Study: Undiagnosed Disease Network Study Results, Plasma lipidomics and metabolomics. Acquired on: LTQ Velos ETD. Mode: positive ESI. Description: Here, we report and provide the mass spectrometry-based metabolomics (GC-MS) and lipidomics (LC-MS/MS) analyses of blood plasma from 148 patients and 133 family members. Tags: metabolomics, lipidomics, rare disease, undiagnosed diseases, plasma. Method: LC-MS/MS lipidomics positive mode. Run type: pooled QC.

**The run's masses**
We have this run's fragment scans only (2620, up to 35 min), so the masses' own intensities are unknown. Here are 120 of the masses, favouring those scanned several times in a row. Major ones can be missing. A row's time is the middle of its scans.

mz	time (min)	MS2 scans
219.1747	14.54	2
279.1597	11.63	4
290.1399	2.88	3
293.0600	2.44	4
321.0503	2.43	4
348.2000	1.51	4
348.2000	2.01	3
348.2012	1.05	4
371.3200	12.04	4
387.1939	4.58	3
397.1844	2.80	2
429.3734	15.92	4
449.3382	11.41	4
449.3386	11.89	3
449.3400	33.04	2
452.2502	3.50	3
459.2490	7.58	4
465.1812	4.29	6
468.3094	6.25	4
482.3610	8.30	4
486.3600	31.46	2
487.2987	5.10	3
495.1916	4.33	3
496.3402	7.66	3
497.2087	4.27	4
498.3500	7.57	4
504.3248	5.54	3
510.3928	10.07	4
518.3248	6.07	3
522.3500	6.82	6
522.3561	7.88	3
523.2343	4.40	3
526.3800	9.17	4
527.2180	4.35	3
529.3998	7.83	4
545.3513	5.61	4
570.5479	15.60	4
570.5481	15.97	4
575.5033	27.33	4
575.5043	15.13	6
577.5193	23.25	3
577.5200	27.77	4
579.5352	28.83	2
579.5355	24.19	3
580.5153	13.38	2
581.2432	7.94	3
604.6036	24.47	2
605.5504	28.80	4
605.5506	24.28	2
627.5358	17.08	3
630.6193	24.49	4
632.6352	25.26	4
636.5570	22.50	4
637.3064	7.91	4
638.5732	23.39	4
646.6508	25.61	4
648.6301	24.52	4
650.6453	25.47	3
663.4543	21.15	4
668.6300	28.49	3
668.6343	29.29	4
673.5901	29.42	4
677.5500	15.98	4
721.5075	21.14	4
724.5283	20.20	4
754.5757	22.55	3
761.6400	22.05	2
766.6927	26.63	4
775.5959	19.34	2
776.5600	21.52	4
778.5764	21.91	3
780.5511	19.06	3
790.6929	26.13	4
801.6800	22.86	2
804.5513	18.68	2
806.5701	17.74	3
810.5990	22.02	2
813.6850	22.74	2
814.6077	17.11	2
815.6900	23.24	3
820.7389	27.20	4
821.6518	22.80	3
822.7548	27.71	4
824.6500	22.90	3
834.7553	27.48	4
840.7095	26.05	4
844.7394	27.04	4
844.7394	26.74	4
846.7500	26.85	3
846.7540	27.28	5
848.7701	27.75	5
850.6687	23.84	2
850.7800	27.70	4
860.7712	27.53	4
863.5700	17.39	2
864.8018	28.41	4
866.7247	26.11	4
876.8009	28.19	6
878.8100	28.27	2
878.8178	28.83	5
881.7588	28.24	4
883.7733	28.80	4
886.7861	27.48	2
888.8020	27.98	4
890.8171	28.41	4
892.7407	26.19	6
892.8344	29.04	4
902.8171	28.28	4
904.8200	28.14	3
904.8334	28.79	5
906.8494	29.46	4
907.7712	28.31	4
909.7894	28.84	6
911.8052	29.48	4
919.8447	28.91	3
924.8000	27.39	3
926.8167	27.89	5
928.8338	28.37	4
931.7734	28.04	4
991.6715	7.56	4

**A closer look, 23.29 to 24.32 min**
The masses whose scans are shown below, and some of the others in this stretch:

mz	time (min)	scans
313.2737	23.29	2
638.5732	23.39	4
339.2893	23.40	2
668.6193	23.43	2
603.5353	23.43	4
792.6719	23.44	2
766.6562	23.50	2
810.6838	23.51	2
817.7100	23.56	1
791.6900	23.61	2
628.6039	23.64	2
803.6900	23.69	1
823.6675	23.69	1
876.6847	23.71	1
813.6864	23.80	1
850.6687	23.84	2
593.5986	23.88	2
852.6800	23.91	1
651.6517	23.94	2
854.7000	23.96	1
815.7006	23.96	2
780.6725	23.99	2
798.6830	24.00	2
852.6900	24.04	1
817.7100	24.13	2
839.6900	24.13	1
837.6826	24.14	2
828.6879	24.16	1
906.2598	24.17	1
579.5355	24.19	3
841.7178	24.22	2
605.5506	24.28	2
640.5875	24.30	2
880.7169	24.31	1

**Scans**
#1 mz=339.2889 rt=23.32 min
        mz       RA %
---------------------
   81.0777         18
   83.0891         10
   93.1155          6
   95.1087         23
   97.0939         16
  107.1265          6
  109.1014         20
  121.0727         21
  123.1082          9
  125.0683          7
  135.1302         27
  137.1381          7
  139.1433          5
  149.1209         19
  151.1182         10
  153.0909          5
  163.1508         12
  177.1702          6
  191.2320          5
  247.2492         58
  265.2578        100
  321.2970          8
Best ion formula, uncertain: C21H39O3+. A better scan would help confirm this. Some main peaks are unassigned, so the spectrum may be mixed.

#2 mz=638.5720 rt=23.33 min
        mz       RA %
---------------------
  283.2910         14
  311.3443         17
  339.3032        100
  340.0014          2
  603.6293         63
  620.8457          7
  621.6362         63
Ion formula C39H76NO5+; adduct and structure open. A better scan would help confirm this. Some main peaks are unassigned, so the spectrum may be mixed.

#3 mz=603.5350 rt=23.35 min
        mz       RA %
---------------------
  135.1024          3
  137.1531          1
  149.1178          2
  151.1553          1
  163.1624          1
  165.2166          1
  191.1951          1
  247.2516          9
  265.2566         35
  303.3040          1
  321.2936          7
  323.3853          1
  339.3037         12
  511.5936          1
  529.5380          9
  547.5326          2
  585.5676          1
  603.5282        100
Small ions: 149.1178 C7H17O3+, 135.1024 C6H15O3+.

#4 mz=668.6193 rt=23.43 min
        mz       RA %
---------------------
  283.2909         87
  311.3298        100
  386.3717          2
Best ion formula, uncertain: C41H82NO5+. A better scan would help confirm this.

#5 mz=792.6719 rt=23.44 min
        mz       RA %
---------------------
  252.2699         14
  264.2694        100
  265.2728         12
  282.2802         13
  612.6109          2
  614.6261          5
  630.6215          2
Likely the lipid HexCer 42:2;O2 (C48H91NO8, [M+H-H2O]+).
Peaks: 614.6261 C42H80NO+ | 282.2802 C18H36NO+ | 264.2694 C18H34N+ | 252.2699 C17H34N+

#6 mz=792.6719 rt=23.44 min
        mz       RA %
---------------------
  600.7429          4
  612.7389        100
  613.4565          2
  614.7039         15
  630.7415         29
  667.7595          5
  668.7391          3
Ion formula C48H90NO7+; adduct and structure open. A better scan would help confirm this. Some main peaks are unassigned, so the spectrum may be mixed.

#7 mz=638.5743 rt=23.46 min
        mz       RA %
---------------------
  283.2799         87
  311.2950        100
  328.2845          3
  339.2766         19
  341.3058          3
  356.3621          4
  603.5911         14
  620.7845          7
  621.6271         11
Ion C39H76NO5+, likely [M+NH4]+ of C39H72O5; structure open. Likely class: Glycerolipids. A better scan would help confirm this.
Peaks: 311.2950 C20H39O2+

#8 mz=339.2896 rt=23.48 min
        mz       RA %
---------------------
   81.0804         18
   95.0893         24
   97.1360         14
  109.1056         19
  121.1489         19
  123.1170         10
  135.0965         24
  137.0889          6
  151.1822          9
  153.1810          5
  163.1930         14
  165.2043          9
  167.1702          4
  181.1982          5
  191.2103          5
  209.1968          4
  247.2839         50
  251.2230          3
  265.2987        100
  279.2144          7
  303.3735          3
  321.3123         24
Ion formula C21H39O3+; adduct and structure open. A better scan would help confirm this. Some main peaks are unassigned, so the spectrum may be mixed.

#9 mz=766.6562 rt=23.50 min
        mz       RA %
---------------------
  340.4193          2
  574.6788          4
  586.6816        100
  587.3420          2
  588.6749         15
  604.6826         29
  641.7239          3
Ion formula C46H88NO7+; adduct and structure open. A better scan would help confirm this. Some main peaks are unassigned, so the spectrum may be mixed.

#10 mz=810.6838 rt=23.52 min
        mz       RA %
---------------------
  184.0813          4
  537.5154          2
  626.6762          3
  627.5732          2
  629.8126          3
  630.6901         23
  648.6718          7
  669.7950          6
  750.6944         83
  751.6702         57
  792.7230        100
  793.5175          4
Ion formula C48H92NO8+; adduct and structure open. A better scan would help confirm this.

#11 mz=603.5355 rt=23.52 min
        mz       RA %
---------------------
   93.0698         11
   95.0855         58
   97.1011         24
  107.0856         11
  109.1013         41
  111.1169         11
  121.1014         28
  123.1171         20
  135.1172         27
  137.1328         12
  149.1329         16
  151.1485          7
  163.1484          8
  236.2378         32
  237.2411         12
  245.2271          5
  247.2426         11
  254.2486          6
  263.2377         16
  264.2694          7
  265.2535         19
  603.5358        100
Ion C39H71O4+, likely [M+H-H2O]+ of C39H72O5; structure open. Likely class: Glycerolipids.
Peaks: 603.5358 C39H71O4+ precursor | 265.2535 C18H33O+ | 263.2377 C18H31O+ | 247.2426 C18H31+ | 245.2271 C18H29+ | 163.1484 C12H19+ | 151.1485 C11H19+ | 149.1329 C11H17+ | 137.1328 C10H17+ | 135.1172 C10H15+ | 123.1171 C9H15+ | 121.1014 C9H13+ | 111.1169 C8H15+ | 109.1013 C8H13+ | 107.0856 C8H11+ | 97.1011 C7H13+ | 95.0855 C7H11+ | 93.0698 C7H9+

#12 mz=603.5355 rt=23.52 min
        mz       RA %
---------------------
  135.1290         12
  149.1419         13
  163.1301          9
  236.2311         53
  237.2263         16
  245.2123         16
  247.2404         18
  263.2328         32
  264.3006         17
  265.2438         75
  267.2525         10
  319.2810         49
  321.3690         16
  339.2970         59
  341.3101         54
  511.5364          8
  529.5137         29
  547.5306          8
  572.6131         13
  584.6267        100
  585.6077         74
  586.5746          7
Best ion formula, uncertain: C39H71O4+. Some main peaks are unassigned, so the spectrum may be mixed.

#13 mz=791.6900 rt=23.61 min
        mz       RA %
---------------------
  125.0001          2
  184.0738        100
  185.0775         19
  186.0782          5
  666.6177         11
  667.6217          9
Tentatively the lipid SM 40:0;O2 (C45H93N2O6P, [M+H]+). What was isolated is the M+2 isotope of that ion.

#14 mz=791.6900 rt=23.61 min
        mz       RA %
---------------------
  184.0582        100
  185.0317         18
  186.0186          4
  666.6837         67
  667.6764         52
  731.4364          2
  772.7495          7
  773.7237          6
Best ion formula, uncertain: C45H94N2O6P+. What was isolated is the M+2 isotope of that ion.

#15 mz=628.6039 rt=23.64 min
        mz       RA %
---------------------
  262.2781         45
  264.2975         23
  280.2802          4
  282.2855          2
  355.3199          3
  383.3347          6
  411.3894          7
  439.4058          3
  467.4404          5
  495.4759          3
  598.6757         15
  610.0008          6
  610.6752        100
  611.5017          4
Ion formula C42H78NO2+; adduct and structure open. A better scan would help confirm this. Some main peaks are unassigned, so the spectrum may be mixed.

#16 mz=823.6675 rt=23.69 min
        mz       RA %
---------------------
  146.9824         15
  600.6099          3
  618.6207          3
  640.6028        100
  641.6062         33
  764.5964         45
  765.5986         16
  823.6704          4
Ion C46H93N2NaO6P+, likely [M+Na]+ of C46H93N2O6P; structure open. Likely class: Sphingolipids.
Peaks: 823.6704 C46H93N2NaO6P+ precursor | 764.5964 C43H84NNaO6P+ (loss of C3H9N) | 146.9824 C2H5NaO4P+

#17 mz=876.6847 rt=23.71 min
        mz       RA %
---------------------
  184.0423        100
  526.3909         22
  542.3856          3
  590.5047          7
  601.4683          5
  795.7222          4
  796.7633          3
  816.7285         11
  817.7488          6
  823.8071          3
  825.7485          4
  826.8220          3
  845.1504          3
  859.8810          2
Best ion formula, uncertain: C52H95NO7P+. A better scan would help confirm this.

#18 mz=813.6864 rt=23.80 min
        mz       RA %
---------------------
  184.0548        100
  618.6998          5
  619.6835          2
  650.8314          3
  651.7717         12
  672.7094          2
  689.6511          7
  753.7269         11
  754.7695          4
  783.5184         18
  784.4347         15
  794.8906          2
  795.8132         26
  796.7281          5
Best ion formula, uncertain: C47H94N2O6P+. A better scan would help confirm this. Some main peaks are unassigned, so the spectrum may be mixed.

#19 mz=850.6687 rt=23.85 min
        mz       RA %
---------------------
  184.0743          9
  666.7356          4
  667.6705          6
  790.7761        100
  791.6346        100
Best ion formula, uncertain: C50H93NO7P+. Likely class: Glycerophospholipids.
Peaks: 791.6346 C48H88O6P+ (loss of C2H5NO) | 184.0743 C5H15NO4P+

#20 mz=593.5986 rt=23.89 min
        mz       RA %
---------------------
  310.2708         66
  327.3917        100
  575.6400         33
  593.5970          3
Ion formula C38H77N2O2+; adduct and structure open. A better scan would help confirm this.

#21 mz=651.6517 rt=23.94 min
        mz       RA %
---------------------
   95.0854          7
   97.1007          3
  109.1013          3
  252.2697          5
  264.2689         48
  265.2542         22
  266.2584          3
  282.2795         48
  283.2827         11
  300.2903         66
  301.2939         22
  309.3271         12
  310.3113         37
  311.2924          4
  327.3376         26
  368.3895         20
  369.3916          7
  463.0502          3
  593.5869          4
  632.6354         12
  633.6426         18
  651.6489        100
Reads as inorganic or metal-containing ion. A better scan would help confirm this.

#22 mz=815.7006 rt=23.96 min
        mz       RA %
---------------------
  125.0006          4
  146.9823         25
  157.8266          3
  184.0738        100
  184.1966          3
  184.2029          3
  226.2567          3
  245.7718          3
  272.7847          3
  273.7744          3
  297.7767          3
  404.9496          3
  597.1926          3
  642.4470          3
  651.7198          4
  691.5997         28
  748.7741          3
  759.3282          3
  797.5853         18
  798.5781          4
Ion C47H96N2O6P+, likely [M+H]+ of C47H95N2O6P; structure open. A better scan would help confirm this.
Peaks: 691.5997 C40H84O6P+ | 184.0738 C5H15NO4P+

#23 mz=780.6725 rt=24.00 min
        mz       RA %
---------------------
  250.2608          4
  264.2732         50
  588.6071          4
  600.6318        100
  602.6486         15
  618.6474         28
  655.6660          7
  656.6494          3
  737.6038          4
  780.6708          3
Best ion formula, uncertain: C47H90NO7+.

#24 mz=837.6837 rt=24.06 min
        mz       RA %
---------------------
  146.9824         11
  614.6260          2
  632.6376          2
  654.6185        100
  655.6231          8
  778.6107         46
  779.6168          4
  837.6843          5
Likely the lipid SM 42:1;O2 (C47H95N2O6P, [M+Na]+).
Peaks: 837.6843 C47H95N2NaO6P+ precursor | 778.6107 C44H86NNaO6P+ (loss of C3H9N) | 146.9824 C2H5NaO4P+

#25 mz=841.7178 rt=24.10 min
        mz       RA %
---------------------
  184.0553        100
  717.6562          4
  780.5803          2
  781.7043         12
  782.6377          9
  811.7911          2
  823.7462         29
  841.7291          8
Best ion formula, uncertain: C49H98N2O6P+. A better scan would help confirm this. Some main peaks are unassigned, so the spectrum may be mixed.

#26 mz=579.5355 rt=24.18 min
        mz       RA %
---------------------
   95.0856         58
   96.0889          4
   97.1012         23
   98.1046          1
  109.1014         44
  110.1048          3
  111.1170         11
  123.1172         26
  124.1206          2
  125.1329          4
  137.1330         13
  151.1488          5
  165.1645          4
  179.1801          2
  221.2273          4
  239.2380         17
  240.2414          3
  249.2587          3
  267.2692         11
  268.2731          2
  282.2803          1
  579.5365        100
Best ion formula, uncertain: C37H71O4+.
Peaks: 579.5365 C37H71O4+ precursor | 267.2692 C18H35O+ | 249.2587 C18H33+ | 239.2380 C16H31O+ | 221.2273 C16H29+ | 165.1645 C12H21+ | 151.1488 C11H19+ | 137.1330 C10H17+ | 125.1329 C9H17+ | 123.1172 C9H15+ | 111.1170 C8H15+ | 109.1014 C8H13+ | 97.1012 C7H13+ | 95.0856 C7H11+

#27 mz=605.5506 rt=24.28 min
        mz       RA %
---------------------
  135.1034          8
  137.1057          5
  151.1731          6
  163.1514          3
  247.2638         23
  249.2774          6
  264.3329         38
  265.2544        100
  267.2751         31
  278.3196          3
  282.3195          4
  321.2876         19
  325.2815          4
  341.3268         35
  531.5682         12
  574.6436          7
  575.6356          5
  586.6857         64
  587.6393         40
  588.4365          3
Best ion formula, uncertain: C39H73O4+.

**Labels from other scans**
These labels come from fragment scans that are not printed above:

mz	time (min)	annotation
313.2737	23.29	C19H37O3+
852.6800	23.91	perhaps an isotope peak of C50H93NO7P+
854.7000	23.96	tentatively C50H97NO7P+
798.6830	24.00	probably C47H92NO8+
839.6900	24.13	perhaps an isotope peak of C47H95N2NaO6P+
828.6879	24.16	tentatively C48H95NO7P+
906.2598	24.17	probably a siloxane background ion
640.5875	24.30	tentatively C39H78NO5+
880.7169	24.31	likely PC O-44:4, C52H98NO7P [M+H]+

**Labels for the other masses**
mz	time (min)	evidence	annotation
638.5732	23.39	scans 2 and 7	probably C39H72O5 [M+NH4]+
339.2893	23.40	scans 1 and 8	tentatively C21H39O3+ (the spectrum may be mixed)
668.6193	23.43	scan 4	tentatively C41H82NO5+
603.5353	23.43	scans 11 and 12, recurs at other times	probably C39H72O5 [M+H-H2O]+ (perhaps background, or a peak's tail)
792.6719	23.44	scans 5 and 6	likely HexCer 42:2;O2, C48H91NO8 [M+H-H2O]+
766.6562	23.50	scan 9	probably C46H88NO7+ (the spectrum may be mixed)
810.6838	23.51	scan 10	probably C48H92NO8+
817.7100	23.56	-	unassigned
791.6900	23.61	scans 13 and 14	perhaps an isotope peak of C45H94N2O6P+
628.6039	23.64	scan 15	probably C42H78NO2+ (the spectrum may be mixed)
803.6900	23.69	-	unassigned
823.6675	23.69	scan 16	probably C46H93N2O6P [M+Na]+
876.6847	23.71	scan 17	tentatively C52H95NO7P+
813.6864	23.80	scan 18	tentatively C47H94N2O6P+ (the spectrum may be mixed)
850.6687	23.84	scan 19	tentatively C50H93NO7P+
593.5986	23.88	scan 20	probably C38H77N2O2+
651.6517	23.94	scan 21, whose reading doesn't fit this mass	unassigned
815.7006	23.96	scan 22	probably C47H95N2O6P [M+H]+
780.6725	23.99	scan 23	tentatively C47H90NO7+
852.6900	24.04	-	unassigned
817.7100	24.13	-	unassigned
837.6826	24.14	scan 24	likely SM 42:1;O2, C47H95N2O6P [M+Na]+
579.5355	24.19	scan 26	tentatively C37H71O4+
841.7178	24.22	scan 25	tentatively C49H98N2O6P+ (the spectrum may be mixed)
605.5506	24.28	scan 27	tentatively C39H73O4+